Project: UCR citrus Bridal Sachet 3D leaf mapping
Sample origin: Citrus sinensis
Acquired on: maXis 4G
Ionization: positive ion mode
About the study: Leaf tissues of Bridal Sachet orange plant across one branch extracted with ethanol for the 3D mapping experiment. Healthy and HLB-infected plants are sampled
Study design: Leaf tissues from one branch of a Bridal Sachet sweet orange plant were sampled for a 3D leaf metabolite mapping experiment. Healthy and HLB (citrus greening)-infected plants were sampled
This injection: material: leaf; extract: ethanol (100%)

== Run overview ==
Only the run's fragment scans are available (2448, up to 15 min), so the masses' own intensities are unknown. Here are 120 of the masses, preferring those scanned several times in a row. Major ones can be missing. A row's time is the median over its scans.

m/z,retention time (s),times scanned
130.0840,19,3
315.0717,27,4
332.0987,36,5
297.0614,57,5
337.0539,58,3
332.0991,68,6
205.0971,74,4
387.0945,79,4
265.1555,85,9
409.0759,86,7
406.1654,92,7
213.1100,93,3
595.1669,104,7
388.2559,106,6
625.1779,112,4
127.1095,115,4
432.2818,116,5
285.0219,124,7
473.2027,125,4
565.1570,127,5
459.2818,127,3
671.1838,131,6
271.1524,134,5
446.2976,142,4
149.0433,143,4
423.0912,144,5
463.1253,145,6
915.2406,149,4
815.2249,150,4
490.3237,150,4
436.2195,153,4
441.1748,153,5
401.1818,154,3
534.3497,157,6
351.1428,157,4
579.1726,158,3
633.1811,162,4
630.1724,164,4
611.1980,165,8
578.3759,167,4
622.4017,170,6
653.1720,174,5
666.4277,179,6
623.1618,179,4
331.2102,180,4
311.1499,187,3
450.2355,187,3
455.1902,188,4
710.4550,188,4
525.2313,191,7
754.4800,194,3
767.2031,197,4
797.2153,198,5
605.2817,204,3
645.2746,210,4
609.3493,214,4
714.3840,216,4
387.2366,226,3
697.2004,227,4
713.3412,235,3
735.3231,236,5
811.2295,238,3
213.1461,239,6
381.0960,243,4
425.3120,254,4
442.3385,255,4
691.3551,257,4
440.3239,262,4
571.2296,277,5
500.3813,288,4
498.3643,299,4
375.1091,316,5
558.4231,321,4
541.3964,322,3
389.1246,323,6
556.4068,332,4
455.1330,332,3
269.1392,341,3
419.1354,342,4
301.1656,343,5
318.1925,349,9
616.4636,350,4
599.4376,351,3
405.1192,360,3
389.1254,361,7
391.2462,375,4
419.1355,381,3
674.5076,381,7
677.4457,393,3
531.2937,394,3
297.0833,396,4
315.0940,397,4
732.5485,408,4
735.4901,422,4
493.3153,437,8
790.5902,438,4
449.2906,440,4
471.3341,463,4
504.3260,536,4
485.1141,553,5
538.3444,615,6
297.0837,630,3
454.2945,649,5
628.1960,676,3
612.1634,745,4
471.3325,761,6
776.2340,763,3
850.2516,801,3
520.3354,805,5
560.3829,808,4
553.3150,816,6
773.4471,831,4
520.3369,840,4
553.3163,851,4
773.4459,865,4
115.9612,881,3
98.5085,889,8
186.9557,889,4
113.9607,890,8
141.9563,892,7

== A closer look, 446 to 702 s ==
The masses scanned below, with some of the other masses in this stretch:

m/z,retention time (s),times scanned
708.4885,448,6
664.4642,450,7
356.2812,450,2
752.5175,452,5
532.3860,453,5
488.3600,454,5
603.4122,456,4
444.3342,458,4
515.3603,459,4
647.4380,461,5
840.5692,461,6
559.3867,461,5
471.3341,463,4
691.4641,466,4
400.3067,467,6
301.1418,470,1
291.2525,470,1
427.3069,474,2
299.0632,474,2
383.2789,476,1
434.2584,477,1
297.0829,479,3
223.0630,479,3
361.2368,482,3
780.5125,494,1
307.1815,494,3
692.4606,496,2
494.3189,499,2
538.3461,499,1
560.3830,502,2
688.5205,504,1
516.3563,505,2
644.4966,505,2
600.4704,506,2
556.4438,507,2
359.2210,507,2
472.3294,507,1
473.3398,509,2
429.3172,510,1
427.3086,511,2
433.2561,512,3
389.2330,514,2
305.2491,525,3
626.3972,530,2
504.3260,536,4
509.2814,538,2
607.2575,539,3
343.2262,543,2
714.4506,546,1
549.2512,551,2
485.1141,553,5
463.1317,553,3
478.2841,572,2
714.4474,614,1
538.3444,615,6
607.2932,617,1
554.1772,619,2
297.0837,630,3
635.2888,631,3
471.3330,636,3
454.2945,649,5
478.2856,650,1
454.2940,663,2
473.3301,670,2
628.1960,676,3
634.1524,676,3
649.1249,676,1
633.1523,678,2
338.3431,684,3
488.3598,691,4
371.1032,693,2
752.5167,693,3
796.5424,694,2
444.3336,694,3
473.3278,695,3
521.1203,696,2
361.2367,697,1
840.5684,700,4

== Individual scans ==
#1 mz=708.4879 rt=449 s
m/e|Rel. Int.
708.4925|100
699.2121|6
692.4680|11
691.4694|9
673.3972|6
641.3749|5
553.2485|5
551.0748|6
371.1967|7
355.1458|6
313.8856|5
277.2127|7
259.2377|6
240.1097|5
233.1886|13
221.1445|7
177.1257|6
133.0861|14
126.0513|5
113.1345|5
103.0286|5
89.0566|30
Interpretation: Ion formula C36H70NO12+; adduct and structure open. This scan alone may not settle the call.

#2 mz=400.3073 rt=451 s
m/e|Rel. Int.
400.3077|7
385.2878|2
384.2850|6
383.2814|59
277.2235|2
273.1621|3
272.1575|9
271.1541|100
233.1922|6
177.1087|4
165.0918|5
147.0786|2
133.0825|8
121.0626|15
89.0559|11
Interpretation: Tentatively Triton X-45(n=4), CC(C)(C)CC(C)(C)c1ccc(OCCOCCOCCOCCO)cc1 (C22H38O5, [M+NH4]+). (p = 0.68). Class: Benzene and substituted derivatives.
Candidates for C22H38O5 [M+NH4]+, with the chance of each:
  0.68 Triton X-45(n=4), CC(C)(C)CC(C)(C)c1ccc(OCCOCCOCCOCCO)cc1
  0.03 CCCCCC(C)(C)c1ccc(OCCOCCOCCOCCO)cc1
  0.29 something else
Assigned peaks:
  165.0918 C10H13O2+
  271.1541 C14H23O5+
  383.2814 C22H39O5+ loss of NH3
  400.3077 precursor

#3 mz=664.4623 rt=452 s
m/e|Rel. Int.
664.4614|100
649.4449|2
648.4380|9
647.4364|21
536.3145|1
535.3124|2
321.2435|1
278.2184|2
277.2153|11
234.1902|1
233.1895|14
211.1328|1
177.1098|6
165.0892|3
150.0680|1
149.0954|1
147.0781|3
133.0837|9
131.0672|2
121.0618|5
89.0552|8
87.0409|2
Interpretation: Tentatively Oxtoxynol-10, CC(C)(C)CC(C)(C)c1ccc(OCCOCCOCCOCCOCCOCCOCCOCCOCCOCCO)cc1 (C34H62O11, [M+NH4]+). (p = 0.59). Class: Benzene and substituted derivatives.
Candidates for C34H62O11 [M+NH4]+, with the chance of each:
  0.59 Oxtoxynol-10, CC(C)(C)CC(C)(C)c1ccc(OCCOCCOCCOCCOCCOCCOCCOCCOCCOCCO)cc1
  0.10 CCCCCCCCc1ccc(OCCOCCOCCOCCOCCOCCOCCOCCOCCOCCO)cc1
  0.04 CCCCCC(C)(C)c1ccc(OCCOCCOCCOCCOCCOCCOCCOCCOCCOCCO)cc1
  0.27 something else
Assigned peaks:
  149.0954 C10H13O+
  165.0892 C10H13O2+
  177.1098 C8H17O4+
  211.1328 C12H19O3+
  233.1895 C16H25O+
  277.2153 C18H29O2+
  535.3124 C26H47O11+
  647.4364 C34H63O11+ loss of NH3
  664.4614 precursor

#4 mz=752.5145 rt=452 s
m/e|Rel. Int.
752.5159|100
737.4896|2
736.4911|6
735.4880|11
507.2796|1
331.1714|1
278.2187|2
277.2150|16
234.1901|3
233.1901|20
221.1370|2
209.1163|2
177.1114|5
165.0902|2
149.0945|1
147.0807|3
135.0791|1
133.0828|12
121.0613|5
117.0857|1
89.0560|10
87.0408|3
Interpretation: Tentatively CC(C)(C)CC(C)(C)c1ccc(OCCOCCOCCOCCOCCOCCOCCOCCOCCOCCOCCOCCO)cc1 or a related isomer (C38H70O13, [M+NH4]+). (p = 0.52).
Candidates for C38H70O13 [M+NH4]+, with the chance of each:
  0.29 CC(C)(C)CC(C)(C)c1ccc(OCCOCCOCCOCCOCCOCCOCCOCCOCCOCCOCCOCCO)cc1
  0.12 CCCCCCCCc1ccc(OCCOCCOCCOCCOCCOCCOCCOCCOCCOCCOCCOCCO)cc1
  0.59 something else
Assigned peaks:
  135.0791 C9H11O+
  147.0807 C10H11O+
  149.0945 C10H13O+
  165.0902 C10H13O2+
  177.1114 C8H17O4+
  209.1163 C12H17O3+
  221.1370 C10H21O5+
  233.1901 C16H25O+
  277.2150 C18H29O2+
  331.1714 C16H27O7+
  507.2796 C24H43O11+
  735.4880 C38H71O13+ loss of NH3
  752.5159 precursor

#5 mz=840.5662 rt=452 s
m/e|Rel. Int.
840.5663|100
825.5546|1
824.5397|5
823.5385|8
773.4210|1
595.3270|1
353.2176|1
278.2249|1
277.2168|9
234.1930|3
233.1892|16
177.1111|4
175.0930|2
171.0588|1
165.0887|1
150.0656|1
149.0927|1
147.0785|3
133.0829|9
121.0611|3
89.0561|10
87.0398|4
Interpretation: Tentative composition C42H82NO15+. (p = 0.74).
Assigned peaks:
  147.0785 C10H11O+
  177.1111 C8H17O4+
  233.1892 C16H25O+
  277.2168 C18H29O2+
  353.2176 C16H33O8+
  595.3270 C28H51O13+
  823.5385 C42H79O15+ loss of NH3
  824.5397 C41H78NO15+ loss of CH4
  840.5663 precursor

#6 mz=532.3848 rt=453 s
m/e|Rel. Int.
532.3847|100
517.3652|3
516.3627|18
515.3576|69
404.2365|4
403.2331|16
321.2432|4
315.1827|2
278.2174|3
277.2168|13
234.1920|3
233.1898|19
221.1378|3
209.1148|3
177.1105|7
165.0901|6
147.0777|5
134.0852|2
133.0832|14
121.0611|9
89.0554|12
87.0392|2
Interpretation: [M+NH4]+ of C28H50O8, probably CC(C)(C)CC(C)(C)c1ccc(OCCOCCOCCOCCOCCOCCOCCO)cc1. (p = 0.76). Class: Benzene and substituted derivatives.
Candidates for C28H50O8 [M+NH4]+, with the chance of each:
  0.76 CC(C)(C)CC(C)(C)c1ccc(OCCOCCOCCOCCOCCOCCOCCO)cc1
  0.04 CCCCCC(C)(C)c1ccc(OCCOCCOCCOCCOCCOCCOCCO)cc1
  0.20 something else
Assigned peaks:
  165.0901 C10H13O2+
  209.1148 C12H17O3+
  233.1898 C16H25O+
  277.2168 C18H29O2+
  403.2331 C20H35O8+
  515.3576 C28H51O8+ loss of NH3
  532.3847 precursor

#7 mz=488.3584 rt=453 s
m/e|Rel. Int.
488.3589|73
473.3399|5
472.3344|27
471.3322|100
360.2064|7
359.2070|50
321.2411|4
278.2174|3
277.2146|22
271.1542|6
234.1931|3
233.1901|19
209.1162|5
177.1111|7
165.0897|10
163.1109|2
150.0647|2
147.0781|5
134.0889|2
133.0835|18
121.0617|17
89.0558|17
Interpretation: [M+NH4]+ of C26H46O7, probably CC(C)(C)CC(C)(C)c1ccc(OCCOCCOCCOCCOCCOCCO)cc1. (p = 0.76). Class: Benzene and substituted derivatives.
Candidates for C26H46O7 [M+NH4]+, with the chance of each:
  0.76 CC(C)(C)CC(C)(C)c1ccc(OCCOCCOCCOCCOCCOCCO)cc1
  0.24 something else
Assigned peaks:
  165.0897 C10H13O2+
  209.1162 C12H17O3+
  233.1901 C16H25O+
  271.1542 C14H23O5+
  359.2070 C18H31O7+
  471.3322 C26H47O7+ loss of NH3
  488.3589 precursor

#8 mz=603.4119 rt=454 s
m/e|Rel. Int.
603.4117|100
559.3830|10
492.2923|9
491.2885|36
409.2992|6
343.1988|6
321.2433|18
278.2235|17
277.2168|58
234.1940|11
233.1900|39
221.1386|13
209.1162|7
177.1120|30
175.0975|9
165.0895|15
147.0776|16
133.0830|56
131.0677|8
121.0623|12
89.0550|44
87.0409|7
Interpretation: Ion formula C32H59O10+; adduct and structure open. This scan alone may not settle the call.

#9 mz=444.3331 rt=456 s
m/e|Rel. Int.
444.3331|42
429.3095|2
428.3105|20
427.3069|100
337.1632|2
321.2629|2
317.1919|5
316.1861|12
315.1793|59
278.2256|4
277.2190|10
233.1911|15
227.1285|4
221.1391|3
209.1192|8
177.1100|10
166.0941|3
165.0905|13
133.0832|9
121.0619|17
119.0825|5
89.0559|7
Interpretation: [M+NH4]+ of C24H42O6, probably CC(C)(C)CC(C)(C)c1ccc(OCCOCCOCCOCCOCCO)cc1. (p = 0.74). Class: Benzene and substituted derivatives.
Candidates for C24H42O6 [M+NH4]+, with the chance of each:
  0.74 CC(C)(C)CC(C)(C)c1ccc(OCCOCCOCCOCCOCCO)cc1
  0.05 CCCCCC(C)(C)c1ccc(OCCOCCOCCOCCOCCO)cc1
  0.21 something else
Assigned peaks:
  165.0905 C10H13O2+
  233.1911 C16H25O+
  315.1793 C16H27O6+
  427.3069 C24H43O6+ loss of NH3
  444.3331 precursor

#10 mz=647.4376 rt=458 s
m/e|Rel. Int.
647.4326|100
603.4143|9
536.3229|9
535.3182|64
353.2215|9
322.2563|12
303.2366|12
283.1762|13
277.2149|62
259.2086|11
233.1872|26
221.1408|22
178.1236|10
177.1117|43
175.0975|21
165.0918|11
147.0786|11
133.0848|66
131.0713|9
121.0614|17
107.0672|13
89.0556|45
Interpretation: Tentatively Oxtoxynol-10, CC(C)(C)CC(C)(C)c1ccc(OCCOCCOCCOCCOCCOCCOCCOCCOCCOCCO)cc1 or a related isomer (C34H62O11, [M+H]+). (p = 0.51).
Candidates for C34H62O11 [M+H]+, with the chance of each:
  0.31 Oxtoxynol-10, CC(C)(C)CC(C)(C)c1ccc(OCCOCCOCCOCCOCCOCCOCCOCCOCCOCCO)cc1
  0.04 CC(C)(C)c1ccc(OCCOCCOCCOCCOCCOCCOCCOCCOCCOCCO)c(C(C)(C)C)c1
  0.03 CCCCCC(C)(C)c1ccc(OCCOCCOCCOCCOCCOCCOCCOCCOCCOCCO)cc1
  0.62 something else
Assigned peaks:
  131.0713 C6H11O3+
  133.0848 C6H13O3+
  147.0786 C10H11O+
  165.0918 C10H13O2+
  175.0975 C8H15O4+
  177.1117 C8H17O4+
  233.1872 C16H25O+
  277.2149 C18H29O2+
  283.1762 C12H27O7+
  647.4326 precursor

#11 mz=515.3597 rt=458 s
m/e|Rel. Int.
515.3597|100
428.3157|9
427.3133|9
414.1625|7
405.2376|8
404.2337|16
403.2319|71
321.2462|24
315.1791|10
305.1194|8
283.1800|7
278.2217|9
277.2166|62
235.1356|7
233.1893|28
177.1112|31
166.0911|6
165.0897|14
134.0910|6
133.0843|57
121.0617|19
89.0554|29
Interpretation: Tentatively CC(C)(C)CC(C)(C)c1ccc(OCCOCCOCCOCCOCCOCCOCCO)cc1 (C28H50O8, [M+H]+). (p = 0.58). Class: Benzene and substituted derivatives.
Candidates for C28H50O8 [M+H]+, with the chance of each:
  0.58 CC(C)(C)CC(C)(C)c1ccc(OCCOCCOCCOCCOCCOCCOCCO)cc1
  0.42 something else
Assigned peaks:
  165.0897 C10H13O2+
  233.1893 C16H25O+
  277.2166 C18H29O2+
  305.1194 C13H21O8+
  315.1791 C16H27O6+
  403.2319 C20H35O8+
  515.3597 precursor

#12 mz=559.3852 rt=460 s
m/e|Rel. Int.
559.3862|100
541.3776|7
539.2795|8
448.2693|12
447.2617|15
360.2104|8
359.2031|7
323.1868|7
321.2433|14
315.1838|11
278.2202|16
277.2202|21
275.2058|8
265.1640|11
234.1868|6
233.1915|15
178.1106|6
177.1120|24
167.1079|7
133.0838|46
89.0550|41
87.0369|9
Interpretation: Tentative composition C30H55O9+. This scan alone may not settle the call.

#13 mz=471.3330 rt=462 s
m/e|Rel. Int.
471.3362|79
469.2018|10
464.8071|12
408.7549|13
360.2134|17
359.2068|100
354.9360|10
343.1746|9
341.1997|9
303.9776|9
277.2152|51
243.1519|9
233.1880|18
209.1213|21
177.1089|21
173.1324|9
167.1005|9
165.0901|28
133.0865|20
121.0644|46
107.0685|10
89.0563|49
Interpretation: Low-mass fragments fit 173.1324 C13H17+, 107.0685 C4H11O3+.

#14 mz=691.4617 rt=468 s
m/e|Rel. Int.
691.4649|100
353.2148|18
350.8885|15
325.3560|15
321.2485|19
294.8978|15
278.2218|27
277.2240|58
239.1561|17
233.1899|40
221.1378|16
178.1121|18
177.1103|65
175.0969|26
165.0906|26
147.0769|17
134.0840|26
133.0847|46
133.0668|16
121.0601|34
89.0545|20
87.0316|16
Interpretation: Tentative composition C36H67O12+. This scan alone may not settle the call.

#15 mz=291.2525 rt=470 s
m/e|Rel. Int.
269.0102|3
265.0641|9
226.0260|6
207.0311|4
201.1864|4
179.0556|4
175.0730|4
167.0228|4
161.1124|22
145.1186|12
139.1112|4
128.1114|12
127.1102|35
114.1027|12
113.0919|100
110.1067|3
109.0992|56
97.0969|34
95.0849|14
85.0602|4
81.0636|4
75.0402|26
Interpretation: Tentative composition C16H35O4+. This scan alone may not settle the call. Some main peaks are unassigned, so the spectrum may be mixed.

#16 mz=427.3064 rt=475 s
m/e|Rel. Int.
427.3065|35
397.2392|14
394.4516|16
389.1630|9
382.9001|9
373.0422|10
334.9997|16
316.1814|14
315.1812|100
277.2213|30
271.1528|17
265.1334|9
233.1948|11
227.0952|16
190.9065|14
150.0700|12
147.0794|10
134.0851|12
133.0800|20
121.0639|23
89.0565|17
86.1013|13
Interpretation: Ion formula C24H43O6+; adduct and structure open. This scan alone may not settle the call. Some main peaks are unassigned, so the spectrum may be mixed.

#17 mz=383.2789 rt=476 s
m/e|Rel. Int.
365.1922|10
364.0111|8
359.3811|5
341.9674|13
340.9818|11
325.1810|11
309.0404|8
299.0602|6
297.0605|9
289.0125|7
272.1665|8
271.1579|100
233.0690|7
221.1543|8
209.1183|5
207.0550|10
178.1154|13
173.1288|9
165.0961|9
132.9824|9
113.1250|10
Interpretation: Ion formula C22H39O5+; adduct and structure open. This scan alone may not settle the call. Some main peaks are unassigned, so the spectrum may be mixed.

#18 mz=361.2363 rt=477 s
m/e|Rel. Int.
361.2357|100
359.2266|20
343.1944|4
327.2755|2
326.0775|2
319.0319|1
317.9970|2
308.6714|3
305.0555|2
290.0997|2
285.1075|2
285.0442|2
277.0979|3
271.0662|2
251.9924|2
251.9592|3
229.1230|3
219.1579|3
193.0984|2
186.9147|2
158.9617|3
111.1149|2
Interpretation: Tentative composition C20H34NaO4+. This scan alone may not settle the call.

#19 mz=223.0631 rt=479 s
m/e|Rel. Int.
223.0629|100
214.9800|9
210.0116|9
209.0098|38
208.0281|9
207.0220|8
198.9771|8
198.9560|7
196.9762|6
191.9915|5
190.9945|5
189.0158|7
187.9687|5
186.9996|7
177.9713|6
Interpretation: Reads as siloxane background ion. This scan alone may not settle the call. (p = 0.93)

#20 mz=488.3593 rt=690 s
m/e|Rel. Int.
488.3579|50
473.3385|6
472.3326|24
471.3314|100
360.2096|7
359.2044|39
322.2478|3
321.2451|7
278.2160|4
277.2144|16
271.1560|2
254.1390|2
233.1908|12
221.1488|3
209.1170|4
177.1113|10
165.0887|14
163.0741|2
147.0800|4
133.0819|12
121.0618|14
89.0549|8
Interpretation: [M+NH4]+ of C26H46O7, probably CC(C)(C)CC(C)(C)c1ccc(OCCOCCOCCOCCOCCOCCO)cc1. (p = 0.73). Class: Benzene and substituted derivatives. This scan alone may not settle the call.
Candidates for C26H46O7 [M+NH4]+, with the chance of each:
  0.73 CC(C)(C)CC(C)(C)c1ccc(OCCOCCOCCOCCOCCOCCO)cc1
  0.27 something else
Assigned peaks:
  209.1170 C12H17O3+
  233.1908 C16H25O+
  359.2044 C18H31O7+
  471.3314 C26H47O7+ loss of NH3
  488.3579 precursor

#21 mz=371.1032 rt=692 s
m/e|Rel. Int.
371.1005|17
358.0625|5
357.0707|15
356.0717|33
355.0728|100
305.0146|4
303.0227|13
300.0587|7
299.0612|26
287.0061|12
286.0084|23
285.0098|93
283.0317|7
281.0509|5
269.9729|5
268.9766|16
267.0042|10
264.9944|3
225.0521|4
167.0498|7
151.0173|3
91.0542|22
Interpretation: Reads as siloxane background ion. (p = 0.95)

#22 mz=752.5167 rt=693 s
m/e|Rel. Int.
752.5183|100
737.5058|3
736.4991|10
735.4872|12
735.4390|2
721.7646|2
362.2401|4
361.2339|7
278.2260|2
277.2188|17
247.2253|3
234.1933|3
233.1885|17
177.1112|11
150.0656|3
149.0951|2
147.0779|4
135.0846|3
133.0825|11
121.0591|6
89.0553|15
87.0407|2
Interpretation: Tentative composition C38H74NO13+.

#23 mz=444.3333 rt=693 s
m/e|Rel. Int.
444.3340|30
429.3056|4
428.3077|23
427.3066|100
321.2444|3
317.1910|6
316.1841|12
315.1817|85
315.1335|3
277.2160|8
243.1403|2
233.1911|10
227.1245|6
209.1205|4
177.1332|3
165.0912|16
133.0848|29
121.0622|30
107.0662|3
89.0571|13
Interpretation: [M+NH4]+ of C24H42O6, probably CC(C)(C)CC(C)(C)c1ccc(OCCOCCOCCOCCOCCO)cc1. (p = 0.74). Class: Benzene and substituted derivatives.
Candidates for C24H42O6 [M+NH4]+, with the chance of each:
  0.74 CC(C)(C)CC(C)(C)c1ccc(OCCOCCOCCOCCOCCO)cc1
  0.05 CCCCCC(C)(C)c1ccc(OCCOCCOCCOCCOCCO)cc1
  0.21 something else
Assigned peaks:
  165.0912 C10H13O2+
  233.1911 C16H25O+
  315.1817 C16H27O6+
  427.3066 C24H43O6+ loss of NH3
  444.3340 precursor

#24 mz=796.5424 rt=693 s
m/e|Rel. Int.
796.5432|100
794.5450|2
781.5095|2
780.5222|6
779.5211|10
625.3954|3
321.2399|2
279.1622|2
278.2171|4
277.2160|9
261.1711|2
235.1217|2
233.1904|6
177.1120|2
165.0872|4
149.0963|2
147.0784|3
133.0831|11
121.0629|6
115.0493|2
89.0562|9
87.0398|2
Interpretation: Ion formula C40H78NO14+; adduct and structure open. This scan alone may not settle the call.

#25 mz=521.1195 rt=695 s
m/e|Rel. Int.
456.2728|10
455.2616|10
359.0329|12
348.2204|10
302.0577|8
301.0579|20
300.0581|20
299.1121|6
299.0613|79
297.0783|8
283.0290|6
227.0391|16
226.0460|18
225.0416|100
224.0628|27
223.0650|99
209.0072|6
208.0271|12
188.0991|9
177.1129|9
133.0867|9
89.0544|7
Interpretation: Reads as siloxane background ion. (p = 0.95)

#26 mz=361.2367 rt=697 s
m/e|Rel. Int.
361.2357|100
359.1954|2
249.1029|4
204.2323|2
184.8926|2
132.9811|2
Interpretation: Tentative composition C22H33O4+. This scan alone may not settle the call.

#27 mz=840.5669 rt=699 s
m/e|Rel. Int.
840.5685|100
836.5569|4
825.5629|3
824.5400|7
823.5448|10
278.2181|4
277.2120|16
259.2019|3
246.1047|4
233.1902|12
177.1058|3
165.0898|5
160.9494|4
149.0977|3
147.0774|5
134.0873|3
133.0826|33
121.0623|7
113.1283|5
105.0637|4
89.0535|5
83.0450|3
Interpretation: Ion formula C42H82NO15+; adduct and structure open. This scan alone may not settle the call.

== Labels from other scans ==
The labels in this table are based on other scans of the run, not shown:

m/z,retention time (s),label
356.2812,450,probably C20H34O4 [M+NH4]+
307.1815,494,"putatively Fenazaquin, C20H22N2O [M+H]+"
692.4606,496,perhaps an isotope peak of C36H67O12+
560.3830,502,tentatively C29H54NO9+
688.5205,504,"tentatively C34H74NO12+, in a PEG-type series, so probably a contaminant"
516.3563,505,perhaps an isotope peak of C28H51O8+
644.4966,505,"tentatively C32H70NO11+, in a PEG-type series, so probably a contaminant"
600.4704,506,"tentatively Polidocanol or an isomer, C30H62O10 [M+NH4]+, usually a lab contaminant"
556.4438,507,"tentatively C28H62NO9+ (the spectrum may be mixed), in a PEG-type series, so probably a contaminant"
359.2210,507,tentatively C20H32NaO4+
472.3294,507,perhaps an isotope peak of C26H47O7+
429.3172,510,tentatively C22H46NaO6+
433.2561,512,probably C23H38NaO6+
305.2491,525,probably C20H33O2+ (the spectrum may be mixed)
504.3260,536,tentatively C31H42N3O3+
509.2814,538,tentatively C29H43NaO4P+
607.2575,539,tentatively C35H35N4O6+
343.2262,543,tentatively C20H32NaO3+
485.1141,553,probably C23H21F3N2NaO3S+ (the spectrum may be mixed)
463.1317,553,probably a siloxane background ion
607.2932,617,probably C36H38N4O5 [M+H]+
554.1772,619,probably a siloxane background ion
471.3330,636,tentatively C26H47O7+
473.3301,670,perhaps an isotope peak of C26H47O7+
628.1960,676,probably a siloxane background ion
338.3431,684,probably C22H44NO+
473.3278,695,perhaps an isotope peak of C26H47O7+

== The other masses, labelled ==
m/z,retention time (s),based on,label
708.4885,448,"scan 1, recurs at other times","probably C36H70NO12+ (perhaps background, or a peak's tail)"
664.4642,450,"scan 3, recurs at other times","tentatively Oxtoxynol-10, C34H62O11 [M+NH4]+, usually a lab contaminant (perhaps background, or a peak's tail)"
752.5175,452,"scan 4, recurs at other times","tentatively CC(C)(C)CC(C)(C)c1ccc(OCCOCCOCCOCCOCCOCCOCCOCCOCCOCCOCCOCCO)cc1 or an isomer, C38H70O13 [M+NH4]+, usually a lab contaminant (perhaps background, or a peak's tail)"
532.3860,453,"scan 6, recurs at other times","likely CC(C)(C)CC(C)(C)c1ccc(OCCOCCOCCOCCOCCOCCOCCO)cc1, C28H50O8 [M+NH4]+, usually a lab contaminant (perhaps background, or a peak's tail)"
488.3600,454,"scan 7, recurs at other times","likely CC(C)(C)CC(C)(C)c1ccc(OCCOCCOCCOCCOCCOCCO)cc1, C26H46O7 [M+NH4]+, usually a lab contaminant (perhaps background, or a peak's tail)"
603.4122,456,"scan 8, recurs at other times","probably C32H59O10+ (perhaps background, or a peak's tail)"
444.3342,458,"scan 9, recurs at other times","likely CC(C)(C)CC(C)(C)c1ccc(OCCOCCOCCOCCOCCO)cc1, C24H42O6 [M+NH4]+, usually a lab contaminant (perhaps background, or a peak's tail)"
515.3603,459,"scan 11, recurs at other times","tentatively CC(C)(C)CC(C)(C)c1ccc(OCCOCCOCCOCCOCCOCCOCCO)cc1, C28H50O8 [M+H]+, usually a lab contaminant (perhaps background, or a peak's tail)"
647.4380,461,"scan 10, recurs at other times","tentatively Oxtoxynol-10 or an isomer, C34H62O11 [M+H]+, usually a lab contaminant (perhaps background, or a peak's tail)"
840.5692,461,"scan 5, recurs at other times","tentatively C42H82NO15+ (perhaps background, or a peak's tail)"
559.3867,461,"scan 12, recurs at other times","tentatively C30H55O9+ (perhaps background, or a peak's tail)"
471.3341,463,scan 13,no label
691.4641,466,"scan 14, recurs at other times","tentatively C36H67O12+ (perhaps background, or a peak's tail)"
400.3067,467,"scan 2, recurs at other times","tentatively Triton X-45(n=4), C22H38O5 [M+NH4]+, usually a lab contaminant (perhaps background, or a peak's tail)"
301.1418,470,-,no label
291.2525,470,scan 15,tentatively C16H35O4+ (the spectrum may be mixed)
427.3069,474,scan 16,probably C24H43O6+ (the spectrum may be mixed)
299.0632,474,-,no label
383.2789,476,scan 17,probably C22H39O5+ (the spectrum may be mixed)
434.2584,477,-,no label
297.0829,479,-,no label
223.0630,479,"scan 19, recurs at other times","probably a siloxane background ion (perhaps background, or a peak's tail)"
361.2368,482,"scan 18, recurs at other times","tentatively C20H34NaO4+ (perhaps background, or a peak's tail)"
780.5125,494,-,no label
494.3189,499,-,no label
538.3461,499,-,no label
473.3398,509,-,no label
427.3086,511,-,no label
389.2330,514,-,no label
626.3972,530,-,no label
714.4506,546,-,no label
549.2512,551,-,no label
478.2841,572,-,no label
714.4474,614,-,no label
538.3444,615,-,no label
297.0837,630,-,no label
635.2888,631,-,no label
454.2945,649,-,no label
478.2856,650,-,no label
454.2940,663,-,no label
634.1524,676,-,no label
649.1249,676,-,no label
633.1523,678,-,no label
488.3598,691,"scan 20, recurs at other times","likely CC(C)(C)CC(C)(C)c1ccc(OCCOCCOCCOCCOCCOCCO)cc1, C26H46O7 [M+NH4]+, usually a lab contaminant (perhaps background, or a peak's tail)"
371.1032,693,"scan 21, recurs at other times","probably a siloxane background ion (perhaps background, or a peak's tail)"
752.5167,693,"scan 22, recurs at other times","tentatively C38H74NO13+ (perhaps background, or a peak's tail)"
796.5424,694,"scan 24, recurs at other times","probably C40H78NO14+ (perhaps background, or a peak's tail)"
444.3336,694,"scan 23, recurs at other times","likely CC(C)(C)CC(C)(C)c1ccc(OCCOCCOCCOCCOCCO)cc1, C24H42O6 [M+NH4]+, usually a lab contaminant (perhaps background, or a peak's tail)"
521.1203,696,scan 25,probably a siloxane background ion
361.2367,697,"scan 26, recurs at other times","tentatively C22H33O4+ (perhaps background, or a peak's tail)"
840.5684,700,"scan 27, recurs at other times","probably C42H82NO15+ (perhaps background, or a peak's tail)"